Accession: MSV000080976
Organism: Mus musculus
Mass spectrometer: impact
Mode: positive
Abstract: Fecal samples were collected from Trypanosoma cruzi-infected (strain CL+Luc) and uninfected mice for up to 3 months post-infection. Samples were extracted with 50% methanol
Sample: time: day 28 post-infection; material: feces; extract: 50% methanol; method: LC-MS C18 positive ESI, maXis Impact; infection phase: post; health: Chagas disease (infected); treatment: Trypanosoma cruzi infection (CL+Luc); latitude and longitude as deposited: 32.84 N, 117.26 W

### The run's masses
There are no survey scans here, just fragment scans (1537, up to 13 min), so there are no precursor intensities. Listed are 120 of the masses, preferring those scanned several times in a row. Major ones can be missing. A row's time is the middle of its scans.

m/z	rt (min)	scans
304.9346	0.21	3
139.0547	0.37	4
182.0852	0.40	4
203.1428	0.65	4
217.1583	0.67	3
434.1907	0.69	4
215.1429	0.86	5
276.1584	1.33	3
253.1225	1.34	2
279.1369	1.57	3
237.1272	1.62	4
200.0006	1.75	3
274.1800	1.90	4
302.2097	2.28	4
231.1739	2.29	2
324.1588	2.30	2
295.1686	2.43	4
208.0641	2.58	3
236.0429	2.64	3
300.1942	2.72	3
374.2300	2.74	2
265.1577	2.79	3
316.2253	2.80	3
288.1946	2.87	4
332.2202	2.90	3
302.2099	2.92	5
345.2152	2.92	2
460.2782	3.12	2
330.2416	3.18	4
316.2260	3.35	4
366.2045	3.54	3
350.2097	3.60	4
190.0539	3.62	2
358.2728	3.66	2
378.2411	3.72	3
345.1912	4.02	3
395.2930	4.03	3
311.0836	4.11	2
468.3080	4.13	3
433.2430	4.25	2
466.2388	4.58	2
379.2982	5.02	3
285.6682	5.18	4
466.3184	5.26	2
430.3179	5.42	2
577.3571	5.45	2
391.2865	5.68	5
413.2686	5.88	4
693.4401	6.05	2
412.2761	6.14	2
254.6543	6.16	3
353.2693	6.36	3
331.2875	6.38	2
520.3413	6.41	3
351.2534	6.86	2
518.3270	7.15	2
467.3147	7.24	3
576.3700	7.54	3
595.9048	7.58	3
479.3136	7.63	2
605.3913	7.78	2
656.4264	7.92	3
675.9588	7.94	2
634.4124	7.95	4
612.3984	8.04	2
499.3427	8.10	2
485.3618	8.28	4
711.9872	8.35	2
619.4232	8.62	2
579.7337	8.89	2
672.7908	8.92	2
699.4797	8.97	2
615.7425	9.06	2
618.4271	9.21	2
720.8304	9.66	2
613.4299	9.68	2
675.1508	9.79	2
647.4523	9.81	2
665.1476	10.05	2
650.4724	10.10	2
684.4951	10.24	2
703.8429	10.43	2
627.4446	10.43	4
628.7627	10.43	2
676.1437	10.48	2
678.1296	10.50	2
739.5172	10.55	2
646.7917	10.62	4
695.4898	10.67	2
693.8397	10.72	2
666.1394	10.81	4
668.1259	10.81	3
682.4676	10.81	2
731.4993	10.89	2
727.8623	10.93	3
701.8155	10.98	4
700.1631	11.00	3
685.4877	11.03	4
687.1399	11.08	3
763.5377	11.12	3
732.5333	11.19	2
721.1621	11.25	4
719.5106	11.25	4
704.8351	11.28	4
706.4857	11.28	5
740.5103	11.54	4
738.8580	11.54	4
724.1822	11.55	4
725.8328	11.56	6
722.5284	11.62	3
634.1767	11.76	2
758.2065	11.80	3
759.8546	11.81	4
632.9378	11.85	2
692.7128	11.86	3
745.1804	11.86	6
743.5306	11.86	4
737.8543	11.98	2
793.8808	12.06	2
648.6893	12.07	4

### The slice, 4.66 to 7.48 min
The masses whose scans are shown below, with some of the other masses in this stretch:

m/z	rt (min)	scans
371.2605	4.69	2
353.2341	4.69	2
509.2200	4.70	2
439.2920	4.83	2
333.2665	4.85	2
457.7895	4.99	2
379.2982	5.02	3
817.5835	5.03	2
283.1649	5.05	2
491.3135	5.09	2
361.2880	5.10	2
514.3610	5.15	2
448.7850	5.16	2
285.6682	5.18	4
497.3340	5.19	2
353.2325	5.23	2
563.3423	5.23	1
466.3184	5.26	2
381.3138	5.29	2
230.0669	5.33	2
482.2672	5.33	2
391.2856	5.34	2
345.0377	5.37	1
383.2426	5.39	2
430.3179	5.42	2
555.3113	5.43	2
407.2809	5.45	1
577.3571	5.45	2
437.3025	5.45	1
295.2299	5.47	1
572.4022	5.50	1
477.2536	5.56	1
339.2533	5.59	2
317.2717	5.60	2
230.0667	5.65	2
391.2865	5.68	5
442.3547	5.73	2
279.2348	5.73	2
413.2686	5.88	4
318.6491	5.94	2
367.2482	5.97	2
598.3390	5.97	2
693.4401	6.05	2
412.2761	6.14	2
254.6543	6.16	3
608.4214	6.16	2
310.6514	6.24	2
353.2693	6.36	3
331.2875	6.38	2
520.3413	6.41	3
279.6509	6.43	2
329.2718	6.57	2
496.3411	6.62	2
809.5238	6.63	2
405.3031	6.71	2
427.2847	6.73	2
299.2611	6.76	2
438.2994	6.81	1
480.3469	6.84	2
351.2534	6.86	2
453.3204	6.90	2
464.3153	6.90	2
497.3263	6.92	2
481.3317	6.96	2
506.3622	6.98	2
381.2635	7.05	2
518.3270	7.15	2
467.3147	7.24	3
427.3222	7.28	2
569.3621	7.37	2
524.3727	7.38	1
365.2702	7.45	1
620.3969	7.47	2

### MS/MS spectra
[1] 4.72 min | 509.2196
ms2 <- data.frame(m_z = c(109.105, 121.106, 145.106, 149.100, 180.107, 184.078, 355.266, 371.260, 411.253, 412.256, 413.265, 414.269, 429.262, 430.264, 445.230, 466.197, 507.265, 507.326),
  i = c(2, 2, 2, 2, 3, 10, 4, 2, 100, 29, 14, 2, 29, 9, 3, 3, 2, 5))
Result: Ion C24H38NaO8S+, likely [M+Na]+ of C24H38O8S; structure open. Likely class: Steroids and steroid derivatives.
Possible structures for C24H38O8S [M+Na]+ (probability):
CC(CCC(=O)O)C1CCC2C3C(O)CC4CC(OS(=O)(=O)O)CCC4(C)C3CC(=O)C12C (in silico) (0.13)
CC(CCC(=O)O)C1CCC2C3C(OS(=O)(=O)O)CC4CC(=O)CCC4(C)C3CC(O)C12C (0.13)
CC(CCC(=O)O)C1CCC2C3C(=O)CC4CC(O)CCC4(C)C3CC(OS(=O)(=O)O)C12C (in silico) (0.03)
not listed (0.71)
Annotated peaks:
355.266: C22H36NaO2+
411.253: C24H36NaO4+
413.265: C24H38NaO4+
429.262: C24H38NaO5+

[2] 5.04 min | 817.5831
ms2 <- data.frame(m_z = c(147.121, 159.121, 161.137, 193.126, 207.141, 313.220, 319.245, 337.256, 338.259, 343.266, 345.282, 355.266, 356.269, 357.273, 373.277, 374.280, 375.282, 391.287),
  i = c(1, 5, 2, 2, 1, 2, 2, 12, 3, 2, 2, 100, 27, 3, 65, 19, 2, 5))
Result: Best ion formula, uncertain: C48H81O10+.
Annotated peaks:
337.256: C24H33O+
355.266: C24H35O2+
373.277: C24H37O3+
391.287: C24H39O4+

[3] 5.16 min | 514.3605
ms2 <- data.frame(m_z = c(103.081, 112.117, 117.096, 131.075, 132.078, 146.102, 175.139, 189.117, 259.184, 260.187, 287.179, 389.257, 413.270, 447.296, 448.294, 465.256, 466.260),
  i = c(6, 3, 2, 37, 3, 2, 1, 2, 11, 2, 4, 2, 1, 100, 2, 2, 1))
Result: Best ion formula, uncertain: C24H52NO10+. This scan alone may not settle the call.
Annotated peaks:
447.296: C23H43O8+

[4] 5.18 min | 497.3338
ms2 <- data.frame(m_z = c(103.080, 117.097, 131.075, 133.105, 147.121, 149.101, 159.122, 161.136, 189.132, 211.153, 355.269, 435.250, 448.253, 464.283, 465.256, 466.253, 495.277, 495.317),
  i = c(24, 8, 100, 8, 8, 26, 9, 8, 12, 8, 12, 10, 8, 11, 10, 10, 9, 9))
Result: Best ion formula, uncertain: C24H49O10+. Another ion of the same compound would help confirm this. Some main peaks are unassigned, so the spectrum may be mixed.

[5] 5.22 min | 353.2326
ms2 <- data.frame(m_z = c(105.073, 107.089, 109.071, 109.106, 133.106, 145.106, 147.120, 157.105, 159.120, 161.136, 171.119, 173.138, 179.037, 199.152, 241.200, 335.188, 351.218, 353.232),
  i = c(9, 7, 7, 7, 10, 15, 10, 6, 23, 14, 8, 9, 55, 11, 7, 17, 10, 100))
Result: Best ion formula, uncertain: C20H33O5+. This scan alone may not settle the call. Some main peaks are unassigned, so the spectrum may be mixed.

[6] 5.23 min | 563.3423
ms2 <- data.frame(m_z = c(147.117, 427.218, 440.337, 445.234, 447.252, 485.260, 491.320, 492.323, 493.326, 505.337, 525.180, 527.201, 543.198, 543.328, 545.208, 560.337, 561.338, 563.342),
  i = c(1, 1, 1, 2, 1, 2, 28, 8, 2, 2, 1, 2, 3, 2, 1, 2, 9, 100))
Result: Best ion formula, uncertain: C27H51N2O8S+. This scan alone may not settle the call.
Possible structures for C27H50N2O8S [M+H]+ (probability):
C[N+](C)(C)CC(CC(=O)[O-])OC(=O)CCCCCCCC=CCCCCCCCC(=O)NCCS(=O)(=O)O (in silico) (0.12)
not listed (0.88)
Annotated peaks:
147.117: C11H15+
427.218: C17H35N2O8S+
440.337: C25H46NO5+
447.252: C21H39N2O6S+
485.260: C25H41O7S+
505.337: C25H49N2O6S+
563.342: C27H51N2O8S+ precursor

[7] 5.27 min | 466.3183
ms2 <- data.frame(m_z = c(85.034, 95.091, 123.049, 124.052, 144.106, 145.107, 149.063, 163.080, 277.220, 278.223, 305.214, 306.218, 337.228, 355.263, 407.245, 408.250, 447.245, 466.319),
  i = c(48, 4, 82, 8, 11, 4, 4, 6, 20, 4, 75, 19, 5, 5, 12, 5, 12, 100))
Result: Composition C26H44NO6+; not identified further.

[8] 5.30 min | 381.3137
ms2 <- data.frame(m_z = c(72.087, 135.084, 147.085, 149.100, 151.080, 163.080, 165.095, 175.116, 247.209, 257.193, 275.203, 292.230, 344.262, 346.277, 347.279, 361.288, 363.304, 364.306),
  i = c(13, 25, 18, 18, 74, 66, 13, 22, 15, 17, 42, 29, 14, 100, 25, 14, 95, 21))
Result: Best ion formula, uncertain: C22H41N2O3+. This scan alone may not settle the call. Some main peaks are unassigned, so the spectrum may be mixed.

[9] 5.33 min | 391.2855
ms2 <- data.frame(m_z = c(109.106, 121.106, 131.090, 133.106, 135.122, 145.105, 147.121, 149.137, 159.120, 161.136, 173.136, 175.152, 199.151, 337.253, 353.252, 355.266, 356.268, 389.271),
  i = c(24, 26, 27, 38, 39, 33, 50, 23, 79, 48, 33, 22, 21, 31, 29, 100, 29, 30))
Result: Composition C24H39O4+; not identified further. This scan alone may not settle the call. Some main peaks are unassigned, so the spectrum may be mixed.

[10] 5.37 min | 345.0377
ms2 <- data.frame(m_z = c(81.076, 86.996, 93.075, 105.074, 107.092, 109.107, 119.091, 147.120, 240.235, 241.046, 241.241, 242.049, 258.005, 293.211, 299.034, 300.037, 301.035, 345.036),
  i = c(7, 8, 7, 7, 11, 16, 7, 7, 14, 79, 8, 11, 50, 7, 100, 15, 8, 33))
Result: Ion C16H13N2O3S2+, likely [M+H]+ of C16H12N2O3S2; structure open.
Possible structures for C16H12N2O3S2 [M+H]+ (probability):
COc1ccc2c(ccc3nc(C4=NC(C(=O)O)CS4)sc32)c1 (in silico) (0.09)
O=C(O)C1CSC(C2=NC3=CC(C=c4cc(O)ccc4=C3)S2)=N1 (0.03)
not listed (0.88)
Annotated peaks:
299.034: C15H11N2OS2+
345.036: C16H13N2O3S2+ precursor

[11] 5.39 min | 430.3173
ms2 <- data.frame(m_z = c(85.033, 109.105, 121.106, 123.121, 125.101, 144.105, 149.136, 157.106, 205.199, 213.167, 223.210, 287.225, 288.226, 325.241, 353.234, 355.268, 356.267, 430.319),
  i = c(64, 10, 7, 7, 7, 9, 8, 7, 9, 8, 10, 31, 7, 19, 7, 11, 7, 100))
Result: Best ion formula, uncertain: C23H44NO6+. This scan alone may not settle the call.

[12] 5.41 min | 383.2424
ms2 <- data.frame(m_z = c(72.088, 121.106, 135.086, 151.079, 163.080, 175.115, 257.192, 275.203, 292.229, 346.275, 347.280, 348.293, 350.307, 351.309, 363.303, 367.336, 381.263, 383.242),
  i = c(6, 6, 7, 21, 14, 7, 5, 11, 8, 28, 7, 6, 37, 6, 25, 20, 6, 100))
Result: No confident formula. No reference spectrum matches.

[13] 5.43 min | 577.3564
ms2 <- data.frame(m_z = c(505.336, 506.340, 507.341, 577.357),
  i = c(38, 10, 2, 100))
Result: Ion C27H54NaO11+, likely [M+Na]+ of C27H54O11; structure open. Likely class: Organooxygen compounds. Another ion of the same compound would help confirm this.

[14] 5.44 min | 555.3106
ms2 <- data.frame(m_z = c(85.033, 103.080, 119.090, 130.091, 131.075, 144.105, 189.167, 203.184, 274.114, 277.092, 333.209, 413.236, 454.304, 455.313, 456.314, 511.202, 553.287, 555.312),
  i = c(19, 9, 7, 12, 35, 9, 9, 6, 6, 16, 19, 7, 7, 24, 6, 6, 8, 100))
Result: No confident formula. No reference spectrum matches.

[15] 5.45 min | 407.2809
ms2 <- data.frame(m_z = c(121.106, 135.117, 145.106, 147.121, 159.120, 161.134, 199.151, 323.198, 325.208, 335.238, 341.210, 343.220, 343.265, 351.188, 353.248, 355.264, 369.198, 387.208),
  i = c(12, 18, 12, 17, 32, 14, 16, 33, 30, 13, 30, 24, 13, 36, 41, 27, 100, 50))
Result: Ion C24H39O5+, likely [M+H]+ of C24H38O5; structure open. Some main peaks are unassigned, so the spectrum may be mixed.

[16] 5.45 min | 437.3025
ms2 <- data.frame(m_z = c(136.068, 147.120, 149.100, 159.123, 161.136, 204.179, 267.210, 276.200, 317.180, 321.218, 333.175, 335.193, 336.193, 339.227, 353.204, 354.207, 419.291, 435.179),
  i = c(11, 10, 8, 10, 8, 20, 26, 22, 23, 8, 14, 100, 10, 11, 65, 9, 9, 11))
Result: Composition C27H42NaO3+; not identified further. Another ion of the same compound would help confirm this. Some main peaks are unassigned, so the spectrum may be mixed.

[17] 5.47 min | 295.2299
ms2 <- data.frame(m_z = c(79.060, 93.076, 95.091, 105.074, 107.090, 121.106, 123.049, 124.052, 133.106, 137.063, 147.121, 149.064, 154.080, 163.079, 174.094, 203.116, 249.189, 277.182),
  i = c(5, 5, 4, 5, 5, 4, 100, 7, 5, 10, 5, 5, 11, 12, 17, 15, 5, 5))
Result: Best ion formula, uncertain: C18H31O3+. May be an in-source fragment. Some main peaks are unassigned, so the spectrum may be mixed.

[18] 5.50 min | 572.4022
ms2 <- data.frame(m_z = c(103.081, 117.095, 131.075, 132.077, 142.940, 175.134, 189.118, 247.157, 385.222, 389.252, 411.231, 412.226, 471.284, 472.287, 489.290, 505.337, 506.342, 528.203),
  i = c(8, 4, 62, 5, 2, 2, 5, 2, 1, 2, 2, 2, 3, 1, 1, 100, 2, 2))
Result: Elutes with scan 13, and the two masses fit one molecule, C27H54O11, as [M+Na]+ there and [M+NH4]+ here. So this ion is probably C27H58NO11+.
Annotated peaks:
505.337: C26H49O9+

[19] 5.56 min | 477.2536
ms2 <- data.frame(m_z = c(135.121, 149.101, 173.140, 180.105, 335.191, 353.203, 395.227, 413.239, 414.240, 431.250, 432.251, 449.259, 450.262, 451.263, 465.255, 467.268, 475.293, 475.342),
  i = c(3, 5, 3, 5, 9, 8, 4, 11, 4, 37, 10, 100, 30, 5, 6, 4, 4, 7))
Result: Mass differences fit CO to 449.259, CH2O2 to 431.250, CH2O2 + H2O to 413.239. No confident formula. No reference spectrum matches.

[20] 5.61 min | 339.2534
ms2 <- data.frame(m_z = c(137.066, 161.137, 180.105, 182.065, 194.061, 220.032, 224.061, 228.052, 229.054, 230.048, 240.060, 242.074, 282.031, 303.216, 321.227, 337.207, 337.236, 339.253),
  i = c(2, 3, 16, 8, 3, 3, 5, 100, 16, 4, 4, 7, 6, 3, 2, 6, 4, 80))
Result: Composition C18H36NaO4+; not identified further. Another ion of the same compound would help confirm this. Some main peaks are unassigned, so the spectrum may be mixed.

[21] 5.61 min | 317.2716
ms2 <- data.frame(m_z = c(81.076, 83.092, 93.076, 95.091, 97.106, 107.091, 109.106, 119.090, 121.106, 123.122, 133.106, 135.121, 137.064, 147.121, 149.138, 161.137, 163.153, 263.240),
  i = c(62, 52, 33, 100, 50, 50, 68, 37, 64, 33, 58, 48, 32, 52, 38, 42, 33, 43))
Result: Ion C18H37O4+, likely [M+H]+ of C18H36O4; structure open. Some main peaks are unassigned, so the spectrum may be mixed.

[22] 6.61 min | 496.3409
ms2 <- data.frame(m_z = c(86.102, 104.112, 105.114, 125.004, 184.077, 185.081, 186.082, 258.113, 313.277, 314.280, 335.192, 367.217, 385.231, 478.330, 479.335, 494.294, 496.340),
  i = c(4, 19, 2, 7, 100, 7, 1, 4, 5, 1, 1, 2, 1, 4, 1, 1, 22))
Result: Composition C24H51NO7P+; not identified further. Likely class: Glycerophospholipids.
Annotated peaks:
184.077: C12H10NO+
313.277: C19H37O3+
496.340: C24H51NO7P+ precursor

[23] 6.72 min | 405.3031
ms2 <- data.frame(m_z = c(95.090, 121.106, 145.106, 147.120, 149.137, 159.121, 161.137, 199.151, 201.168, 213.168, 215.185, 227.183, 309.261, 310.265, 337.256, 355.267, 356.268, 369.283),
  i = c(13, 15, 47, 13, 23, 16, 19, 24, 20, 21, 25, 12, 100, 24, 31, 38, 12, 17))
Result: C25H40O4, seen as [M+H]+. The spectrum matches methyl (3alpha)-3-hydroxy-12-oxocholan-24-oate, COC(=O)CCC(C)C1CCC2C3CCC4CC(O)CCC4(C)C3CC(=O)C12C (MSI level 2). Compound class: Lipids and lipid-like molecules > Steroids and steroid derivatives.
Annotated peaks:
199.151: C15H19+
213.168: C16H21+
227.183: C17H23+
309.261: C23H33+
337.256: C24H33O+
355.267: C24H35O2+
369.283: C25H37O2+

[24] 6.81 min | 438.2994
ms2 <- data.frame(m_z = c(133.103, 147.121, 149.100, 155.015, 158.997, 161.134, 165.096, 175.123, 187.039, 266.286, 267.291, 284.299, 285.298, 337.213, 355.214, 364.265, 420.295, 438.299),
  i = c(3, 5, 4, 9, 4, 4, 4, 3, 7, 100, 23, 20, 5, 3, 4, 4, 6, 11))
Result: Tentative: LPE O-16:1 (C21H44NO6P, [M+H]+). The chain is known only by its carbons and double bonds. Compound class: ether lysophosphatidylethanolamine.
Annotated peaks:
266.286: C18H36N+
284.299: C18H38NO+
364.265: C18H39NO4P+
438.299: C21H45NO6P+ precursor

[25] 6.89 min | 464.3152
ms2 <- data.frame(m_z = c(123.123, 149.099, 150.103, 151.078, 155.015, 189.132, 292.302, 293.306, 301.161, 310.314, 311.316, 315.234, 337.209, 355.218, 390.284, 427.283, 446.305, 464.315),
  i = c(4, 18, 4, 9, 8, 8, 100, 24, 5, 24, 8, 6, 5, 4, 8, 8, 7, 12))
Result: Ion C23H47NO6P+, likely [M+H]+ of C23H46NO6P; structure open. Likely class: Glycerophospholipids.
Possible structures for C23H46NO6P [M+H]+ (probability):
CCCCCC=CCC=CCCCCCCCCNCCOP(=O)(O)OCC(O)CO (in silico) (0.14)
not listed (0.86)
Annotated peaks:
292.302: C20H38N+
310.314: C20H40NO+
315.234: C21H31O2+
446.305: C23H45NO5P+
464.315: C23H47NO6P+ precursor

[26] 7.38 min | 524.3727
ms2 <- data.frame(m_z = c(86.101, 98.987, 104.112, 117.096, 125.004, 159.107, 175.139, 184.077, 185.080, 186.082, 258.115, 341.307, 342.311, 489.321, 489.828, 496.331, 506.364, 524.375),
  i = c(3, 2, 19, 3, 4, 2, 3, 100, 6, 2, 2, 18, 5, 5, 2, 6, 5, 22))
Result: Tentative: LPC 18:0 (C26H54NO7P, [M+H]+). The spectrum gives chain length, not branching or attachment site. (lysophosphatidylcholine).
Annotated peaks:
184.077: C12H10NO+
341.307: C21H41O3+
506.364: C26H53NO6P+
524.375: C26H55NO7P+ precursor

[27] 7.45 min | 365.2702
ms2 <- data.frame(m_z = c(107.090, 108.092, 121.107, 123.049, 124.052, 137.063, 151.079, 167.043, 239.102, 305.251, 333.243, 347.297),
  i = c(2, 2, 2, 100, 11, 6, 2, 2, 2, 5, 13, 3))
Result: Best ion formula, uncertain: C22H37O4+. Some main peaks are unassigned, so the spectrum may be mixed.

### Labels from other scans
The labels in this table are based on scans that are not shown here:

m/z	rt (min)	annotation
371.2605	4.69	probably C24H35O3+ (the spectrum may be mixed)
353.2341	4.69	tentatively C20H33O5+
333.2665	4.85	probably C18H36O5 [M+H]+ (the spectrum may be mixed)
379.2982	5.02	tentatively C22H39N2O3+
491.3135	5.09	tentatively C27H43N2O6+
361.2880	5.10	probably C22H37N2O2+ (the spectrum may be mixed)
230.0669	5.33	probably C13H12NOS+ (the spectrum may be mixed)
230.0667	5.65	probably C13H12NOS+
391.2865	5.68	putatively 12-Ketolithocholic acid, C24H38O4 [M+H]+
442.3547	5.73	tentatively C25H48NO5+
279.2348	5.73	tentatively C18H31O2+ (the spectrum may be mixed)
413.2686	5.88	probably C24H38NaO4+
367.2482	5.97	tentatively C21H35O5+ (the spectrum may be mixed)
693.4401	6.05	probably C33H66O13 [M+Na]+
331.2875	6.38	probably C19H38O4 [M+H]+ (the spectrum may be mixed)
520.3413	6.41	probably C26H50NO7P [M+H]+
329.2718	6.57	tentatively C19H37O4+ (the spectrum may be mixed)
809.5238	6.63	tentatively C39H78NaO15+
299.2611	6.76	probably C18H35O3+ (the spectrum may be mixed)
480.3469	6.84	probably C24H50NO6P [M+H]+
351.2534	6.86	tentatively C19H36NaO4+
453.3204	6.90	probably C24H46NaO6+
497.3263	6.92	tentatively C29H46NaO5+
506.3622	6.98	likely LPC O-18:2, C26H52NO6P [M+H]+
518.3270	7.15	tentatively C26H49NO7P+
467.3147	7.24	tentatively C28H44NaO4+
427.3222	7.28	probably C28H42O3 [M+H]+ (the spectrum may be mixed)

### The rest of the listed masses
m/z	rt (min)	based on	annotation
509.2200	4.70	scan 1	probably C24H38O8S [M+Na]+
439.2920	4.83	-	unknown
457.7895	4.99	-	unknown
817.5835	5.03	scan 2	tentatively C48H81O10+
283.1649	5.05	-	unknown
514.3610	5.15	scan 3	tentatively C24H52NO10+
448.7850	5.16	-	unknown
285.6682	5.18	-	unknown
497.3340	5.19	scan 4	tentatively C24H49O10+ (the spectrum may be mixed)
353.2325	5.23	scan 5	tentatively C20H33O5+ (the spectrum may be mixed)
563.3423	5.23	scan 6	tentatively C27H51N2O8S+
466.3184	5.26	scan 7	probably C26H44NO6+
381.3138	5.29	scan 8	tentatively C22H41N2O3+ (the spectrum may be mixed)
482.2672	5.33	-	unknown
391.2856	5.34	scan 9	probably C24H39O4+ (the spectrum may be mixed)
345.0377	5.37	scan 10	probably C16H12N2O3S2 [M+H]+
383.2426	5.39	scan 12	unknown
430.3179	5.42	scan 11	tentatively C23H44NO6+
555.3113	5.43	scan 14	unknown
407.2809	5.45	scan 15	probably C24H38O5 [M+H]+ (the spectrum may be mixed)
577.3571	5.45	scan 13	probably C27H54O11 [M+Na]+
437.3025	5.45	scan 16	probably C27H42NaO3+ (the spectrum may be mixed)
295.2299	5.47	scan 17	tentatively C18H31O3+ (the spectrum may be mixed)
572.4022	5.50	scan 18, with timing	probably [M+NH4]+ of the molecule that gives 577.3571 (C27H54O11)
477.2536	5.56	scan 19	unknown
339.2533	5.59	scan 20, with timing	probably [M+Na]+ of the molecule that gives 317.2717 (C18H36O4)
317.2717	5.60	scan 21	probably C18H36O4 [M+H]+ (the spectrum may be mixed)
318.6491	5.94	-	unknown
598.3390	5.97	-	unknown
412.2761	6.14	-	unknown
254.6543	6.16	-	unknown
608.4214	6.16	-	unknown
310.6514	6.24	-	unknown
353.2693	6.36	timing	probably [M+Na]+ of the molecule that gives 331.2875 (C19H38O4)
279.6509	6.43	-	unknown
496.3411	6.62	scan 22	C24H51NO7P+
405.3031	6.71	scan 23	putatively methyl (3alpha)-3-hydroxy-12-oxocholan-24-oate, C25H40O4 [M+H]+
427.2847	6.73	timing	probably [M+Na]+ of the molecule that gives 405.3031 (C25H40O4)
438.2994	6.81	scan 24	tentatively LPE O-16:1 or an isomer, C21H44NO6P [M+H]+
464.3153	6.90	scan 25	probably C23H46NO6P [M+H]+
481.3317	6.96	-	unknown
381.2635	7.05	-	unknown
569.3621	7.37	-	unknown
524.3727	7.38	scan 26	tentatively LPC 18:0 or an isomer, C26H54NO7P [M+H]+
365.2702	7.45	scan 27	tentatively C22H37O4+ (the spectrum may be mixed)
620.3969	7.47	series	likely a PEG-type polymer or detergent, one of a series with steps of C2H4O

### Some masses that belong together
- At 5.45 min, 2 masses probably come from one molecule, C27H54O11: 577.3571 [M+Na]+ and 572.4022 [M+NH4]+.
- At 5.60 min, 2 masses probably come from one molecule, C18H36O4: 317.2717 [M+H]+ and 339.2533 [M+Na]+.
- At 6.38 min, 2 masses probably come from one molecule, C19H38O4: 331.2875 [M+H]+ and 353.2693 [M+Na]+.
- At 6.71 min, 2 masses probably come from one molecule, putatively methyl (3alpha)-3-hydroxy-12-oxocholan-24-oate (C25H40O4): 405.3031 [M+H]+ and 427.2847 [M+Na]+.